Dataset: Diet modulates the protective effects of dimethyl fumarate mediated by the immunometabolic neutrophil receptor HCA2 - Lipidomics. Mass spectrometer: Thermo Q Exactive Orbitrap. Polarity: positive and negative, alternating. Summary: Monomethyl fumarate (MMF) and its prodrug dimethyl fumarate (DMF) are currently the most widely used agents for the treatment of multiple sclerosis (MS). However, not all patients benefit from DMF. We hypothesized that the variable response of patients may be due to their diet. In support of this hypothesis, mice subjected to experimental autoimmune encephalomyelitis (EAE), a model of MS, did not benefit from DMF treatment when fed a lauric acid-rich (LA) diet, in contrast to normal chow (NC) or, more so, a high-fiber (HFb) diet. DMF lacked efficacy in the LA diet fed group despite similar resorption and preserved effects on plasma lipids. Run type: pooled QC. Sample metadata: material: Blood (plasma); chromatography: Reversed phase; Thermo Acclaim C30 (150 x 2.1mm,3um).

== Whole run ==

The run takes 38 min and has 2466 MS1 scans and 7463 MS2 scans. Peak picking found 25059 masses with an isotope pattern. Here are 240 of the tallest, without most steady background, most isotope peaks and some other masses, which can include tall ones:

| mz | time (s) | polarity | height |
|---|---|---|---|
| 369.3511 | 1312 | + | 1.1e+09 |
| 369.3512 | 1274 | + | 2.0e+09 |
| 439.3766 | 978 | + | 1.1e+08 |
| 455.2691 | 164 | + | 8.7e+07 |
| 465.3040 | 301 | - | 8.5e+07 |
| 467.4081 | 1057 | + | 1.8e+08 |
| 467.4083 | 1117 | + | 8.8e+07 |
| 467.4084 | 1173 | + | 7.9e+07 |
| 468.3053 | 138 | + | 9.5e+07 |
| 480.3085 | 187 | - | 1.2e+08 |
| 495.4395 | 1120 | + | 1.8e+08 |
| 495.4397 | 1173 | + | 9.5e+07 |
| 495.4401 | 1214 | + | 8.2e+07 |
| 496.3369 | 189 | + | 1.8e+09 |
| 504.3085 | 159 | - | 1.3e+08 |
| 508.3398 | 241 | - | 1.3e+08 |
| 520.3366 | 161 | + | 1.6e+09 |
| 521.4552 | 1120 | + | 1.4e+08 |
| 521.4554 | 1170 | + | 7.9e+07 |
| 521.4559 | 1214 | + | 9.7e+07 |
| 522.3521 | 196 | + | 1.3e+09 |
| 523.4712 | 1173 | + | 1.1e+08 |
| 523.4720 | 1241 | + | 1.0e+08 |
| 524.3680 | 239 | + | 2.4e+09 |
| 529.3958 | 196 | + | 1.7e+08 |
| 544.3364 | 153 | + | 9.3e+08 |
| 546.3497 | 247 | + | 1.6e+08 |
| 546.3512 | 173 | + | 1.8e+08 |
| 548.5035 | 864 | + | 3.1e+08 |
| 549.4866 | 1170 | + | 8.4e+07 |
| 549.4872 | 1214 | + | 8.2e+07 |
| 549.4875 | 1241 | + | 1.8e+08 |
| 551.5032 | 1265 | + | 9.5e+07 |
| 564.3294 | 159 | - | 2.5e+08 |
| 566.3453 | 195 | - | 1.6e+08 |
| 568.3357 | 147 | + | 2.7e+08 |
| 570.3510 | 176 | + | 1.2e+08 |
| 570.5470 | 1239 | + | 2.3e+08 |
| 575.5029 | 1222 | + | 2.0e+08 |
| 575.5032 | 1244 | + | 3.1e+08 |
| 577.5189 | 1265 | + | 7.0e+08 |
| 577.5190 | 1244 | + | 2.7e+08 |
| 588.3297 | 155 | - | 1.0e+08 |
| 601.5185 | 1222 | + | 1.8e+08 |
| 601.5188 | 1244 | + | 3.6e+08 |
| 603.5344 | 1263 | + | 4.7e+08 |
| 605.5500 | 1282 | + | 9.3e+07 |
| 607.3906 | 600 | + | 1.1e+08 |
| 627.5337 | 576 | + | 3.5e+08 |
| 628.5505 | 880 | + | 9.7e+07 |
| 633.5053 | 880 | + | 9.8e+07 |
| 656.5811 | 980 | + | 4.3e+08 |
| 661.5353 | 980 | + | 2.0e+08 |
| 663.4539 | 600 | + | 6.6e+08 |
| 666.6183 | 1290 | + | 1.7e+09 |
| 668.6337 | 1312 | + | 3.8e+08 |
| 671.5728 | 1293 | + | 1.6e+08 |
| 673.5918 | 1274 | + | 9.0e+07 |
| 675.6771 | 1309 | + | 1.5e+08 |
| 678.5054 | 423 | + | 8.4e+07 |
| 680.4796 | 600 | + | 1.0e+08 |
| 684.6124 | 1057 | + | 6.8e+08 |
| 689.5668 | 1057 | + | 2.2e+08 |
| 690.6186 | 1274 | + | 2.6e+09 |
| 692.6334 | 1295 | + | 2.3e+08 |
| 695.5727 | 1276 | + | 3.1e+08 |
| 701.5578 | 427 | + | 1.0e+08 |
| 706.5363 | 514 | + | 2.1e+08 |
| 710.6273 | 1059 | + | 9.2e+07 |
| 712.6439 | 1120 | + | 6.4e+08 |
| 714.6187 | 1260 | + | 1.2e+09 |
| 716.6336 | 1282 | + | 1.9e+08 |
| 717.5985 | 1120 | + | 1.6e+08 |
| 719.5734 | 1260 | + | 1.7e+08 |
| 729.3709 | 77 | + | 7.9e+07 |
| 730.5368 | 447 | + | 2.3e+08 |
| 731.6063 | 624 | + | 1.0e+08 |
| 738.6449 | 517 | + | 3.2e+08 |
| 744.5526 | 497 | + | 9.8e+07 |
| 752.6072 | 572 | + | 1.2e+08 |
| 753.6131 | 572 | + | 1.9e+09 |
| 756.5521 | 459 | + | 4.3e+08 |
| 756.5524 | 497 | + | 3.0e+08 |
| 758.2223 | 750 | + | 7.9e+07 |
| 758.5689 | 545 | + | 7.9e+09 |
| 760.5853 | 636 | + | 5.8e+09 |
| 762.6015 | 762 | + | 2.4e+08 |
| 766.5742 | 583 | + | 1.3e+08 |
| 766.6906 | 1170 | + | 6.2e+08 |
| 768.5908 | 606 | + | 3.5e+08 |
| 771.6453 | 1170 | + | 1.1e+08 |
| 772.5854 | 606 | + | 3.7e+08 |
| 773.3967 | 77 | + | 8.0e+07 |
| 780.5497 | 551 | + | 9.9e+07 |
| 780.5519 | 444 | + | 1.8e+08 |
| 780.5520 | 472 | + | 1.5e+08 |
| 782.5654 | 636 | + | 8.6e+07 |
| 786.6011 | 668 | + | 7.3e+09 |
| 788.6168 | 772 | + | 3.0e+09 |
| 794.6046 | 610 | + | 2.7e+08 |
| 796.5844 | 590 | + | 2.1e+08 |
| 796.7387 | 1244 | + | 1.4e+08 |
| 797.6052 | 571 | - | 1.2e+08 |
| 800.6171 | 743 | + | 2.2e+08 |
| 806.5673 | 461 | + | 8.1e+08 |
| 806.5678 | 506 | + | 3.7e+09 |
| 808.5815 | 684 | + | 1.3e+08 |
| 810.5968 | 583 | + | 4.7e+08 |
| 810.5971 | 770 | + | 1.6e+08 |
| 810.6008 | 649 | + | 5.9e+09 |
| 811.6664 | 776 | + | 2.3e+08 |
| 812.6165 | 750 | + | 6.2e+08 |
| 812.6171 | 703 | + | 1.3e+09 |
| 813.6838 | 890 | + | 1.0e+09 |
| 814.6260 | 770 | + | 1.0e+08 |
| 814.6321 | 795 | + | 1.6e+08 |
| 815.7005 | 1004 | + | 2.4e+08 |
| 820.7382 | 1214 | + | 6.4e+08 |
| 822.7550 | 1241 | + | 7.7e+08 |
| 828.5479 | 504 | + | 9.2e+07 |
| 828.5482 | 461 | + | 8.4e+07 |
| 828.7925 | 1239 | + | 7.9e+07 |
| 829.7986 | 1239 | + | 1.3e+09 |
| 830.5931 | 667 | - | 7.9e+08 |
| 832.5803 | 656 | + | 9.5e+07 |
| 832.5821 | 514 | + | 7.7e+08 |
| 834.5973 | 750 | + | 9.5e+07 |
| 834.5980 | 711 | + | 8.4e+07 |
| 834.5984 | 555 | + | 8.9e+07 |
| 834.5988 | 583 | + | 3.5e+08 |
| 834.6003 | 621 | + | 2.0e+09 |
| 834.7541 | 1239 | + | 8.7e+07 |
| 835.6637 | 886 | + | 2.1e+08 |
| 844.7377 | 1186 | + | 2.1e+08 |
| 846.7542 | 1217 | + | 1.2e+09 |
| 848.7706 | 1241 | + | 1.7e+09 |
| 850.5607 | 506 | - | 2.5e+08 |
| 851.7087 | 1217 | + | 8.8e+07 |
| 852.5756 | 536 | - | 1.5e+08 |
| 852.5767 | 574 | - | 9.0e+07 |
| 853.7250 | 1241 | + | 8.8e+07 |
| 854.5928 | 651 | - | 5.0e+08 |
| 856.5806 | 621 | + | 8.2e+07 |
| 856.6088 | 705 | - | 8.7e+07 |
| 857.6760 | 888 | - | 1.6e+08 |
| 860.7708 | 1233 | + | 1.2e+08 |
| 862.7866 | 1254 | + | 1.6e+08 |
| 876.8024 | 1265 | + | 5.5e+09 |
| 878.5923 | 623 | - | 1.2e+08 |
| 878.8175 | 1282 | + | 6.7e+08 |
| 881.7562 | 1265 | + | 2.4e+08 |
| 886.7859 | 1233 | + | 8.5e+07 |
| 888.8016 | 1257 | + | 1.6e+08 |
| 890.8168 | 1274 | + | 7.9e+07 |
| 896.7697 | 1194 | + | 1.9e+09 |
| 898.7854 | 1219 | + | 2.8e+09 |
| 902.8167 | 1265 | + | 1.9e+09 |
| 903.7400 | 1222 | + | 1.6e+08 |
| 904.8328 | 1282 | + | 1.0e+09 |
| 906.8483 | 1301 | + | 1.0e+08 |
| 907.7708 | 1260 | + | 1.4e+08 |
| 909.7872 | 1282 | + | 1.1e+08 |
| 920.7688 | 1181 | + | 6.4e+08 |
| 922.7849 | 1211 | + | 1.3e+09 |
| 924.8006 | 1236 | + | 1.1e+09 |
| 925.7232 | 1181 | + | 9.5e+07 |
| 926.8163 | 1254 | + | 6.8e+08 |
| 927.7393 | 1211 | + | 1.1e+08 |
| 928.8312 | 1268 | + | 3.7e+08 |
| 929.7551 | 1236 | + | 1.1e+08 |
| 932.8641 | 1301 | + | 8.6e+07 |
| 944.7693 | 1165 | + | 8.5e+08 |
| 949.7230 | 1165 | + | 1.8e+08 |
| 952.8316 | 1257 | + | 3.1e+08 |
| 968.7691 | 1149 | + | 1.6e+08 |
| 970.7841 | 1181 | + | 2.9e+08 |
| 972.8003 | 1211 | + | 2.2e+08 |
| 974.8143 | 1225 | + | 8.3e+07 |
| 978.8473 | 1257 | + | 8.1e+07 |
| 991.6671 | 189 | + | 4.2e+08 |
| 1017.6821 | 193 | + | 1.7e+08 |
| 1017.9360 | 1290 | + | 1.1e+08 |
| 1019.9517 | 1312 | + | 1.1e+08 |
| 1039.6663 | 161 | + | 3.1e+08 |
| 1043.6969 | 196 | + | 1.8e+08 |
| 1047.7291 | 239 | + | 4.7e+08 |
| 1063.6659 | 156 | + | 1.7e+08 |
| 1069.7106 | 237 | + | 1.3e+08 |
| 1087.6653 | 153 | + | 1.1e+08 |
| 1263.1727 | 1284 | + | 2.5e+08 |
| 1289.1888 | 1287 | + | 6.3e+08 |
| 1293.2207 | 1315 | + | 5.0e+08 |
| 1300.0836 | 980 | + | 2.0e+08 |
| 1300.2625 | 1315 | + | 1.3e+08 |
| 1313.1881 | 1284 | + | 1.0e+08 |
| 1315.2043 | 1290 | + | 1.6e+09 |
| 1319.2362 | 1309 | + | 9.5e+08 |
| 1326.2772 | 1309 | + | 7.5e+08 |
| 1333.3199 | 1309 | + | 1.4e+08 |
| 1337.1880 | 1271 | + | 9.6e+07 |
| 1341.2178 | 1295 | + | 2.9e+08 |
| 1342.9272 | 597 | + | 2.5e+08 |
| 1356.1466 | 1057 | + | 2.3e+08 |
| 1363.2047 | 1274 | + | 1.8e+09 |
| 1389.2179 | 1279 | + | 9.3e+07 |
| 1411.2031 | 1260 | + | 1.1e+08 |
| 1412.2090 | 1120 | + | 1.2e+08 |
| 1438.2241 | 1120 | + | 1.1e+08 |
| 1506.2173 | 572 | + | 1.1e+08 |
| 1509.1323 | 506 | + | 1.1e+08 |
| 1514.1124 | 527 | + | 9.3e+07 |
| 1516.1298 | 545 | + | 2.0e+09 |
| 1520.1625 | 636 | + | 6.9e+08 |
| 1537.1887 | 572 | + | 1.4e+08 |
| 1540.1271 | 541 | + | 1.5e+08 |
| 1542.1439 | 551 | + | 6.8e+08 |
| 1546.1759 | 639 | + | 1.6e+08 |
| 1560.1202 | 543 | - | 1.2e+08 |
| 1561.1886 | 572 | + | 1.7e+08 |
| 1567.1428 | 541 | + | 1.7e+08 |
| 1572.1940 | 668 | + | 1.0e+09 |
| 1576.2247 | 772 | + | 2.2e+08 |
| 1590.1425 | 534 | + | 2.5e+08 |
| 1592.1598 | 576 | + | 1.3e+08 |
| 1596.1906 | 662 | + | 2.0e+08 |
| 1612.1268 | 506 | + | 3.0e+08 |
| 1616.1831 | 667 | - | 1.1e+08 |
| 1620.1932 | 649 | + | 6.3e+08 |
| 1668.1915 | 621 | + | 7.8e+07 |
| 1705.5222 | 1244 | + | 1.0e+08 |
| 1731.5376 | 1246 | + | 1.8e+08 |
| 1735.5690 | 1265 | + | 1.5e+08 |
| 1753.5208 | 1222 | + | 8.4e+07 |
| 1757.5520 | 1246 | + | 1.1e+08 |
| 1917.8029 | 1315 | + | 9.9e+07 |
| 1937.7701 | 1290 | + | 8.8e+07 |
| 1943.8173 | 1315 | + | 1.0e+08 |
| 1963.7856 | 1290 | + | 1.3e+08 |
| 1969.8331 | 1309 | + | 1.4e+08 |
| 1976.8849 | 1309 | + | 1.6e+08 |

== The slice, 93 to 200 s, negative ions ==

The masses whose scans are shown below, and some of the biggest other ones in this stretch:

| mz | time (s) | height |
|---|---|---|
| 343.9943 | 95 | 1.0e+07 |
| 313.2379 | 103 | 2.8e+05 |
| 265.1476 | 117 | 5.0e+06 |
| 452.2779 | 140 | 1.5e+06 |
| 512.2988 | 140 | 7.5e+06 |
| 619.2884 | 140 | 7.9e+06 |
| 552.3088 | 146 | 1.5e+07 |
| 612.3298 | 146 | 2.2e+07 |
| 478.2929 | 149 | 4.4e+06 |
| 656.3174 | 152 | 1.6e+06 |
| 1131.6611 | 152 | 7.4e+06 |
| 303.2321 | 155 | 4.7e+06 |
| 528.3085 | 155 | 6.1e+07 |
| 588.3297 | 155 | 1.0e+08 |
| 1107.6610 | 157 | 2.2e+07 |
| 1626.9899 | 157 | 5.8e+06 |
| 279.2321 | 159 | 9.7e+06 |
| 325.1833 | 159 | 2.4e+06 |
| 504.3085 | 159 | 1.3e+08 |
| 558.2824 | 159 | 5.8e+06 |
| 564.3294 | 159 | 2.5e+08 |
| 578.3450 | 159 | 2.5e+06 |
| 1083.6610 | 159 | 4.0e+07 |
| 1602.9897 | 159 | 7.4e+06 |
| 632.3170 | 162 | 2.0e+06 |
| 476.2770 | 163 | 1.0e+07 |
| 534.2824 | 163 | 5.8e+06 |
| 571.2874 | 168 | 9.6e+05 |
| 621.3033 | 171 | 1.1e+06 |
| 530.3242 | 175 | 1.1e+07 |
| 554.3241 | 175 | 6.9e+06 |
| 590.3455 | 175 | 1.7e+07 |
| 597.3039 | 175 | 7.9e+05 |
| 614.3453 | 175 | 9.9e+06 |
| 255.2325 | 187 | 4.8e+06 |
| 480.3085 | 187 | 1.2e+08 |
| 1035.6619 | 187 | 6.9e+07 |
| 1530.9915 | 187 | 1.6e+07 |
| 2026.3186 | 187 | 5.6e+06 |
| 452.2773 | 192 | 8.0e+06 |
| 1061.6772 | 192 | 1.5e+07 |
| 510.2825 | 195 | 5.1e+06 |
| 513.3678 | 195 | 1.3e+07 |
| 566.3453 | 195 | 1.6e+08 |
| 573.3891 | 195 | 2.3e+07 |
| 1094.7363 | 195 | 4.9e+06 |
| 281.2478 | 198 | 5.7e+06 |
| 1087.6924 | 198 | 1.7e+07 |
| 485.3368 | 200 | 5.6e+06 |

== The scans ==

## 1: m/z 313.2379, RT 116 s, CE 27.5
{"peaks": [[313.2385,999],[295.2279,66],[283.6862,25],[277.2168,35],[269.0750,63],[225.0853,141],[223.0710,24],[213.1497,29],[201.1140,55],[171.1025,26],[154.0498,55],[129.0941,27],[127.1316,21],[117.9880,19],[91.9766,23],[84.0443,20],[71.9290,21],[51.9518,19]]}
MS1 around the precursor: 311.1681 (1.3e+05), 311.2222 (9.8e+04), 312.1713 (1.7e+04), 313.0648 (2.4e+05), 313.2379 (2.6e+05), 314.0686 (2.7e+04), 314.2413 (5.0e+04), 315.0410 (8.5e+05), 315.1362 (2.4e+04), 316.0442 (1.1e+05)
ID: The ion is C18H33O4-.

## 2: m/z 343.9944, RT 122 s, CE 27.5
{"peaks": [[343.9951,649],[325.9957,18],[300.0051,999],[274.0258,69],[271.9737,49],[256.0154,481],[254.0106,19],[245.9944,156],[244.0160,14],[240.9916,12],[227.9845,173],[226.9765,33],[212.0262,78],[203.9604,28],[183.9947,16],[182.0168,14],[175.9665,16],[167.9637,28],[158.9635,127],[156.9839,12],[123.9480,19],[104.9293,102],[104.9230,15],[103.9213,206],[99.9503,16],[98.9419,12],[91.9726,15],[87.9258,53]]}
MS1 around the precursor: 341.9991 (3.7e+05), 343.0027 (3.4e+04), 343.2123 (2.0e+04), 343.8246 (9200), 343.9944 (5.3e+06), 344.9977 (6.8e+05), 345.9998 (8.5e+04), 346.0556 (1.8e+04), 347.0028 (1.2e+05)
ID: Mass differences fit CO2 to 300.0051. Formula candidates: C8H12NO10P2- 0.39.

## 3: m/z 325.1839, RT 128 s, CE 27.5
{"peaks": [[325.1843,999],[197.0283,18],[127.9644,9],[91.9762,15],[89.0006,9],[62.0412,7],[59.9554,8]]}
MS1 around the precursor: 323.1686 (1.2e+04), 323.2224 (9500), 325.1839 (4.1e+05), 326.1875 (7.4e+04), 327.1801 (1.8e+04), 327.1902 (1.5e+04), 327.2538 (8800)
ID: C18H29O3S-; most likely C18H30O3S as [M-H]-. No structure assigned.

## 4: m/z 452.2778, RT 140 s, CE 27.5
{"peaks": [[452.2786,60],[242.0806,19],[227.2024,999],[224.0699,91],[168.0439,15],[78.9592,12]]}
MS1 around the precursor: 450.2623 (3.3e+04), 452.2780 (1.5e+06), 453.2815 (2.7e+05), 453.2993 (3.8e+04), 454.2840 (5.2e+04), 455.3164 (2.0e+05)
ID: The ion is C21H43NO7P-. Class: Glycerophospholipids.
Peaks:
  452.2786 C21H43NO7P- precursor
  227.2024 C14H27O2-
  224.0699 C7H15NO5P-

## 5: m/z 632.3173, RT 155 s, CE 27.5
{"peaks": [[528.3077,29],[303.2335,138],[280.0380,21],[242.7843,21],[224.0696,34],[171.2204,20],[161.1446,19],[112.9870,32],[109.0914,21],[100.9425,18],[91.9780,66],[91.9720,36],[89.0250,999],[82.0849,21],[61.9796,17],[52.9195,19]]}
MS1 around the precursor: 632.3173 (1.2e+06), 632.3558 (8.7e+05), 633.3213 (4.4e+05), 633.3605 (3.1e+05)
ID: The ion is C28H52NNaO11P-. This ion alone may not settle the call.
Peaks:
  89.0250 C3H5O3-

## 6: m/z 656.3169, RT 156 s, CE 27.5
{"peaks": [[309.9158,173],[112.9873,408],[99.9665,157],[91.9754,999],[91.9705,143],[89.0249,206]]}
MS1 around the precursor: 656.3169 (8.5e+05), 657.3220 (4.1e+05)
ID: The ion is C30H52NNaO11P-. This ion alone may not settle the call.
Peaks:
  112.9873 C4HO4-
  89.0249 C3H5O3-

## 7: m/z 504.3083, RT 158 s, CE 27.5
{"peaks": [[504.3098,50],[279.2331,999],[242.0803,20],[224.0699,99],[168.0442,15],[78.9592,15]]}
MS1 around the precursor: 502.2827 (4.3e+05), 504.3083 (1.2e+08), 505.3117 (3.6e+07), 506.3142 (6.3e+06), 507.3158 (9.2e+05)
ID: C25H47NO7P-; most likely C25H48NO7P as [M-H]-. No structure assigned. Class: Glycerophospholipids.
Chance of each structure for C25H48NO7P [M-H]-:
  CCCCCC=CCC=CCCCCCCCC(=O)OCC(O)COP(=O)(O)OCCN(C)C (in silico), p=0.13
  CCCCCC=CCC=CCCCCCCCC(=O)OC(CO)COP(=O)(O)OCCN(C)C, p=0.13
  none of these, p=0.74
Peaks:
  504.3098 C25H47NO7P- precursor
  279.2331 C18H31O2-
  224.0699 C7H15NO5P-

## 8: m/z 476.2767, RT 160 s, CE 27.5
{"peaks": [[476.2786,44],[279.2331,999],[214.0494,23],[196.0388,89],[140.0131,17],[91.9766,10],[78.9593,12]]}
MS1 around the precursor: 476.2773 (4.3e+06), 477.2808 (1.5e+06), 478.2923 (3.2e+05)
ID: LPE 18:2, C23H44NO7P, [M-H]-; lysophosphatidylethanolamine by its class-specific fragments.
Peaks:
  476.2786 C23H43NO7P- precursor
  279.2331 C18H31O2-
  196.0388 C5H11NO5P-

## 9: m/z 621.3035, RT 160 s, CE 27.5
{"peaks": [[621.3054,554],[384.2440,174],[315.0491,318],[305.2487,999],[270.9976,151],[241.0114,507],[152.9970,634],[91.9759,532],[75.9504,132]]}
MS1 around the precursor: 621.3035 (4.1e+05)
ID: LPI 20:3, C29H51O12P, [M-H]-; lysophosphatidylinositol by its class-specific fragments.
Peaks:
  621.3054 C29H50O12P- precursor
  384.2440 C21H37O4P-•
  315.0491 C9H16O10P-
  305.2487 C20H33O2-
  241.0114 C6H10O8P-
  152.9970 C3H6O5P-

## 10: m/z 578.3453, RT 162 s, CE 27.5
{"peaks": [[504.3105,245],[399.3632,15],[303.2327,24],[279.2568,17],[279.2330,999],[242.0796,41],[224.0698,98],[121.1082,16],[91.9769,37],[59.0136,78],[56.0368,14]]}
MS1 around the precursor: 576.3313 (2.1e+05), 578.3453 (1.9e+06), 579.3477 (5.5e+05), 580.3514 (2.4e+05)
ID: Probably LPC 18:2, C26H50NO7P, as [M+CH3COO]-.
Peaks:
  504.3105 C25H47NO7P- (C3H6O2 lost)
  279.2330 C18H31O2-
  242.0796 C7H17NO6P-
  224.0698 C7H15NO5P-
  59.0136 C2H3O2-

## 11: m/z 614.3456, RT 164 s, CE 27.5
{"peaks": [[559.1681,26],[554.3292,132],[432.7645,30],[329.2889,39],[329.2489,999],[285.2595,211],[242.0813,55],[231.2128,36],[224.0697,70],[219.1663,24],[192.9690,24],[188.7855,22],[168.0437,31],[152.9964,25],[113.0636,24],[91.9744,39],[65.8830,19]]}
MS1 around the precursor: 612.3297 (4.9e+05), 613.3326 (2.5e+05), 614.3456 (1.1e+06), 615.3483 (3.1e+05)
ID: LPC 22:5, C30H52NO7P, [M+HCOO]-; lysophosphatidylcholine by its class-specific fragments.
Peaks:
  554.3292 C29H49NO7P- (C2H4O2 lost)
  329.2489 C22H33O2-
  285.2595 C21H33-
  224.0697 C7H15NO5P-

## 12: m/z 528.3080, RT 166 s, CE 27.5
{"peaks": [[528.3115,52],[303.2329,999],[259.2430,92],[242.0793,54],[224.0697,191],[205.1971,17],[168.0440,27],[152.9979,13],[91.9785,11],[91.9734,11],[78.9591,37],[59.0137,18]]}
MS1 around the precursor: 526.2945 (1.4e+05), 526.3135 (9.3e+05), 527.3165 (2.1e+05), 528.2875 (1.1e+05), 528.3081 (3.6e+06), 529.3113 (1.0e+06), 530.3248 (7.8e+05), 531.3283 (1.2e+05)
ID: C27H47NO7P-; most likely C27H48NO7P as [M-H]-. No structure assigned. Class: Glycerophospholipids.
Peaks:
  528.3115 C27H47NO7P- precursor
  303.2329 C20H31O2-
  259.2430 C19H31-
  242.0793 C7H17NO6P-
  224.0697 C7H15NO5P-

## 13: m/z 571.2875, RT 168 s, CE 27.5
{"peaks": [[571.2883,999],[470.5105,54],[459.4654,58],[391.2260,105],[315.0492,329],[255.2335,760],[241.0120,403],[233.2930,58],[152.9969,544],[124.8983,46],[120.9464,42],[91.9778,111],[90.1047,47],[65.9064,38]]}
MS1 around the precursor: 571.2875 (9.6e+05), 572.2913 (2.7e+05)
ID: Lipid: LPI 16:0 (C25H49O12P, [M-H]-). The spectrum gives chain length, not branching or attachment site.
Peaks:
  571.2883 C25H48O12P- precursor
  391.2260 C19H36O6P-
  315.0492 C9H16O10P-
  255.2335 C16H31O2-
  241.0120 C6H10O8P-
  152.9969 C3H6O5P-

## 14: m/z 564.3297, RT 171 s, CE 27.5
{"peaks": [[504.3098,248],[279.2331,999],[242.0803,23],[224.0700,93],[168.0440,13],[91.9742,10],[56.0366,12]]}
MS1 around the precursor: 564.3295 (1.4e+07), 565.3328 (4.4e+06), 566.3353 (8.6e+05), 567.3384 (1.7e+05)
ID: Elutes with scan 10, and together they fit one molecule, C26H50NO7P, as [M+CH3COO]- there and [M+HCOO]- here. Lipid: LPC 18:2 (C26H50NO7P, [M+HCOO]-).
Peaks:
  504.3098 C25H47NO7P- (C2H4O2 lost)
  279.2331 C18H31O2-
  224.0700 C7H15NO5P-

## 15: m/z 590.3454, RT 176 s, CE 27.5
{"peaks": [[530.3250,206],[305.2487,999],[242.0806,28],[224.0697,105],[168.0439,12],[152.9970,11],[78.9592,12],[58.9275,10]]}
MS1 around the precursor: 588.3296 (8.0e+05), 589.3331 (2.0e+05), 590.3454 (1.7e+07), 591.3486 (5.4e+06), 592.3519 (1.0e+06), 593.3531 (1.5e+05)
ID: Level 3: LPC 20:3 | C28H52NO7P | [M+HCOO]-.
Peaks:
  530.3250 C27H49NO7P- (C2H4O2 lost)
  305.2487 C20H33O2-
  224.0697 C7H15NO5P-

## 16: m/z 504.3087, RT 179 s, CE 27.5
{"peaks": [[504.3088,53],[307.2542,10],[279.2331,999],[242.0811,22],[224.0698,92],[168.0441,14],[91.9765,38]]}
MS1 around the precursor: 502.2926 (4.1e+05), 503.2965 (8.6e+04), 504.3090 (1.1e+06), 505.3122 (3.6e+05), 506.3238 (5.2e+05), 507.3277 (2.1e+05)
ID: C25H47NO7P-; most likely C25H48NO7P as [M-H]-. No structure assigned. Class: Glycerophospholipids.
Chance of each structure for C25H48NO7P [M-H]-:
  CCCCCC=CCC=CCCCCCCCC(=O)OCC(O)COP(=O)(O)OCCN(C)C (in silico), p=0.13
  CCCCCC=CCC=CCCCCCCCC(=O)OC(CO)COP(=O)(O)OCCN(C)C, p=0.13
  none of these, p=0.74
Peaks:
  504.3088 C25H47NO7P- precursor
  279.2331 C18H31O2-
  224.0698 C7H15NO5P-

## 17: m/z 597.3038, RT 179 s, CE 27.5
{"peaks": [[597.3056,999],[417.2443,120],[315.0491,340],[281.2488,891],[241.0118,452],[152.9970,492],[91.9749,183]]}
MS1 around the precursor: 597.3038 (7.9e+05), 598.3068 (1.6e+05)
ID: LPI 18:1, C27H51O12P, [M-H]-; lysophosphatidylinositol by its class-specific fragments.
Peaks:
  597.3056 C27H50O12P- precursor
  417.2443 C21H38O6P-
  315.0491 C9H16O10P-
  281.2488 C18H33O2-
  241.0118 C6H10O8P-
  152.9970 C3H6O5P-

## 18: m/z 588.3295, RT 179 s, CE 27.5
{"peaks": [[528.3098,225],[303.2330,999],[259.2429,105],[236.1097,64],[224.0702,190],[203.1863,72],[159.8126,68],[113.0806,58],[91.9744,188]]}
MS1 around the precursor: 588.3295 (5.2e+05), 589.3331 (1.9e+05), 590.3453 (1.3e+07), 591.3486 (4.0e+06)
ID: Fragments are those of a lysophosphatidylcholine. Mass fits LPC 20:4, C28H50NO7P, as [M+HCOO]-.
Peaks:
  528.3098 C27H47NO7P- (C2H4O2 lost)
  303.2330 C20H31O2-
  259.2429 C19H31-
  236.1097 C16H14NO-
  224.0702 C7H15NO5P-

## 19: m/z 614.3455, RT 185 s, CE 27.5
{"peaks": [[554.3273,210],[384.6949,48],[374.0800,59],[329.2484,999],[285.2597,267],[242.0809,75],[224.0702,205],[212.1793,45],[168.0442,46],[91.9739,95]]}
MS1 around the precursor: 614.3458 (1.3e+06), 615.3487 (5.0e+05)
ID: Level 3: LPC 22:5 | C30H52NO7P | [M+HCOO]-. Double-bond position and branching are not determined.
Peaks:
  554.3273 C29H49NO7P- (C2H4O2 lost)
  329.2484 C22H33O2-
  285.2597 C21H33-
  242.0809 C7H17NO6P-
  224.0702 C7H15NO5P-
  168.0442 C4H11NO4P-

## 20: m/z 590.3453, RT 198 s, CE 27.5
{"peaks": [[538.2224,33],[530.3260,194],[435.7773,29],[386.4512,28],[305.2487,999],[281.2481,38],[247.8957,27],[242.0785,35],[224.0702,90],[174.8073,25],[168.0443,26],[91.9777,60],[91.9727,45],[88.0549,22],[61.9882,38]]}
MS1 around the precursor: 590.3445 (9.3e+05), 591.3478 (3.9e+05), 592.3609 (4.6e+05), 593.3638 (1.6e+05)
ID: LPC 20:3, C28H52NO7P, [M+HCOO]-; lysophosphatidylcholine by its class-specific fragments. Double-bond position and branching are not determined.
Peaks:
  530.3260 C27H49NO7P- (C2H4O2 lost)
  305.2487 C20H33O2-
  224.0702 C7H15NO5P-

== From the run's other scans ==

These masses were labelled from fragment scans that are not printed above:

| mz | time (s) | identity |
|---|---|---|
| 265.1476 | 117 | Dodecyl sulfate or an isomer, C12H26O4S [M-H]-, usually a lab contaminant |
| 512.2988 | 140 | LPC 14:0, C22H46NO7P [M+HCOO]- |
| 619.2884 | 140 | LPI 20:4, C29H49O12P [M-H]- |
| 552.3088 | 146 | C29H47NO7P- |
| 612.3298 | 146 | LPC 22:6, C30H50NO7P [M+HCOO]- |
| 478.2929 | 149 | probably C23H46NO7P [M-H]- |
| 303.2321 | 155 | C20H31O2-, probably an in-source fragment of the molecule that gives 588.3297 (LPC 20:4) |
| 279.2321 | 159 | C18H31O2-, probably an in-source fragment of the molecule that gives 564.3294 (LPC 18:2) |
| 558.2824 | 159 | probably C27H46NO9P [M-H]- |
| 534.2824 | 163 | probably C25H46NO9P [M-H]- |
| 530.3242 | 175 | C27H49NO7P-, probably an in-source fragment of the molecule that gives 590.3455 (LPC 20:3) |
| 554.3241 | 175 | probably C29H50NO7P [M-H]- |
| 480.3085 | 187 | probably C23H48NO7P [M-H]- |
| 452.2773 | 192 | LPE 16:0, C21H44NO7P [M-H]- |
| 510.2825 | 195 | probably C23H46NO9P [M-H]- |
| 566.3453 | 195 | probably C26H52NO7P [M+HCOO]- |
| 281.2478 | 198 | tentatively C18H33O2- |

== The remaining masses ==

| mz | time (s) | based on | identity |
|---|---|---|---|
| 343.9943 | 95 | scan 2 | unassigned |
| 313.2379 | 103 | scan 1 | probably C18H33O4- |
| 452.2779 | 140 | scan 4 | C21H43NO7P- |
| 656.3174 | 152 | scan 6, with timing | probably [M+HCOO+HCOONa]- of the molecule that gives 588.3297 (LPC 20:4) |
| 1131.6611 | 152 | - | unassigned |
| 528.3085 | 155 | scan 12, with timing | C27H47NO7P-, probably an in-source fragment of the molecule that gives 588.3297 (LPC 20:4) |
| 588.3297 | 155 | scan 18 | LPC 20:4, C28H50NO7P [M+HCOO]- |
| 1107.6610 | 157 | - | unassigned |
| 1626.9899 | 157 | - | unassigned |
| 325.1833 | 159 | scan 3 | probably C18H30O3S [M-H]- |
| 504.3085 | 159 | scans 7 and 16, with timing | C25H47NO7P-, probably an in-source fragment of the molecule that gives 564.3294 (LPC 18:2) |
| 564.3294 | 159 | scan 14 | LPC 18:2, C26H50NO7P [M+HCOO]- |
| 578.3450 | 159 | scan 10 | likely LPC 18:2, C26H50NO7P [M+CH3COO]- |
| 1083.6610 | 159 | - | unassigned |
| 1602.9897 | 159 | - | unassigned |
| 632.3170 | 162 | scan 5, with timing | probably [M+HCOO+HCOONa]- of the molecule that gives 564.3294 (LPC 18:2) |
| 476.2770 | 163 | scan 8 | LPE 18:2, C23H44NO7P [M-H]- |
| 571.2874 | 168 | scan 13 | LPI 16:0, C25H49O12P [M-H]- |
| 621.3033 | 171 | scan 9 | LPI 20:3, C29H51O12P [M-H]- |
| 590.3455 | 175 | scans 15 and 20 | LPC 20:3, C28H52NO7P [M+HCOO]- |
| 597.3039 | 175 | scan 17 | LPI 18:1, C27H51O12P [M-H]- |
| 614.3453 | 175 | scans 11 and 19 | LPC 22:5, C30H52NO7P [M+HCOO]- |
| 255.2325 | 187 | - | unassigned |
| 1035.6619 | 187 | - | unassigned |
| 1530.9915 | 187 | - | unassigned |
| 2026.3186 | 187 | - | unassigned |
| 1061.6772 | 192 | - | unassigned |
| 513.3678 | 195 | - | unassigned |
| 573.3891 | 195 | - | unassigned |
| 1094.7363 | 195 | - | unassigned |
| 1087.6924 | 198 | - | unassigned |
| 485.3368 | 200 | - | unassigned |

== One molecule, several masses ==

- At 155 s, 4 masses probably come from one molecule, LPC 20:4 (C28H50NO7P): 588.3297 [M+HCOO]-, 656.3174 [M+HCOO+HCOONa]-, 303.2321 fragment and 528.3085 fragment.
- At 159 s, 4 masses probably come from one molecule, LPC 18:2 (C26H50NO7P): 564.3294 [M+HCOO]-, 632.3170 [M+HCOO+HCOONa]-, 279.2321 fragment and 504.3085 fragment.
- At 175 s, 2 masses probably come from one molecule, LPC 20:3 (C28H52NO7P): 590.3455 [M+HCOO]- and 530.3242 fragment.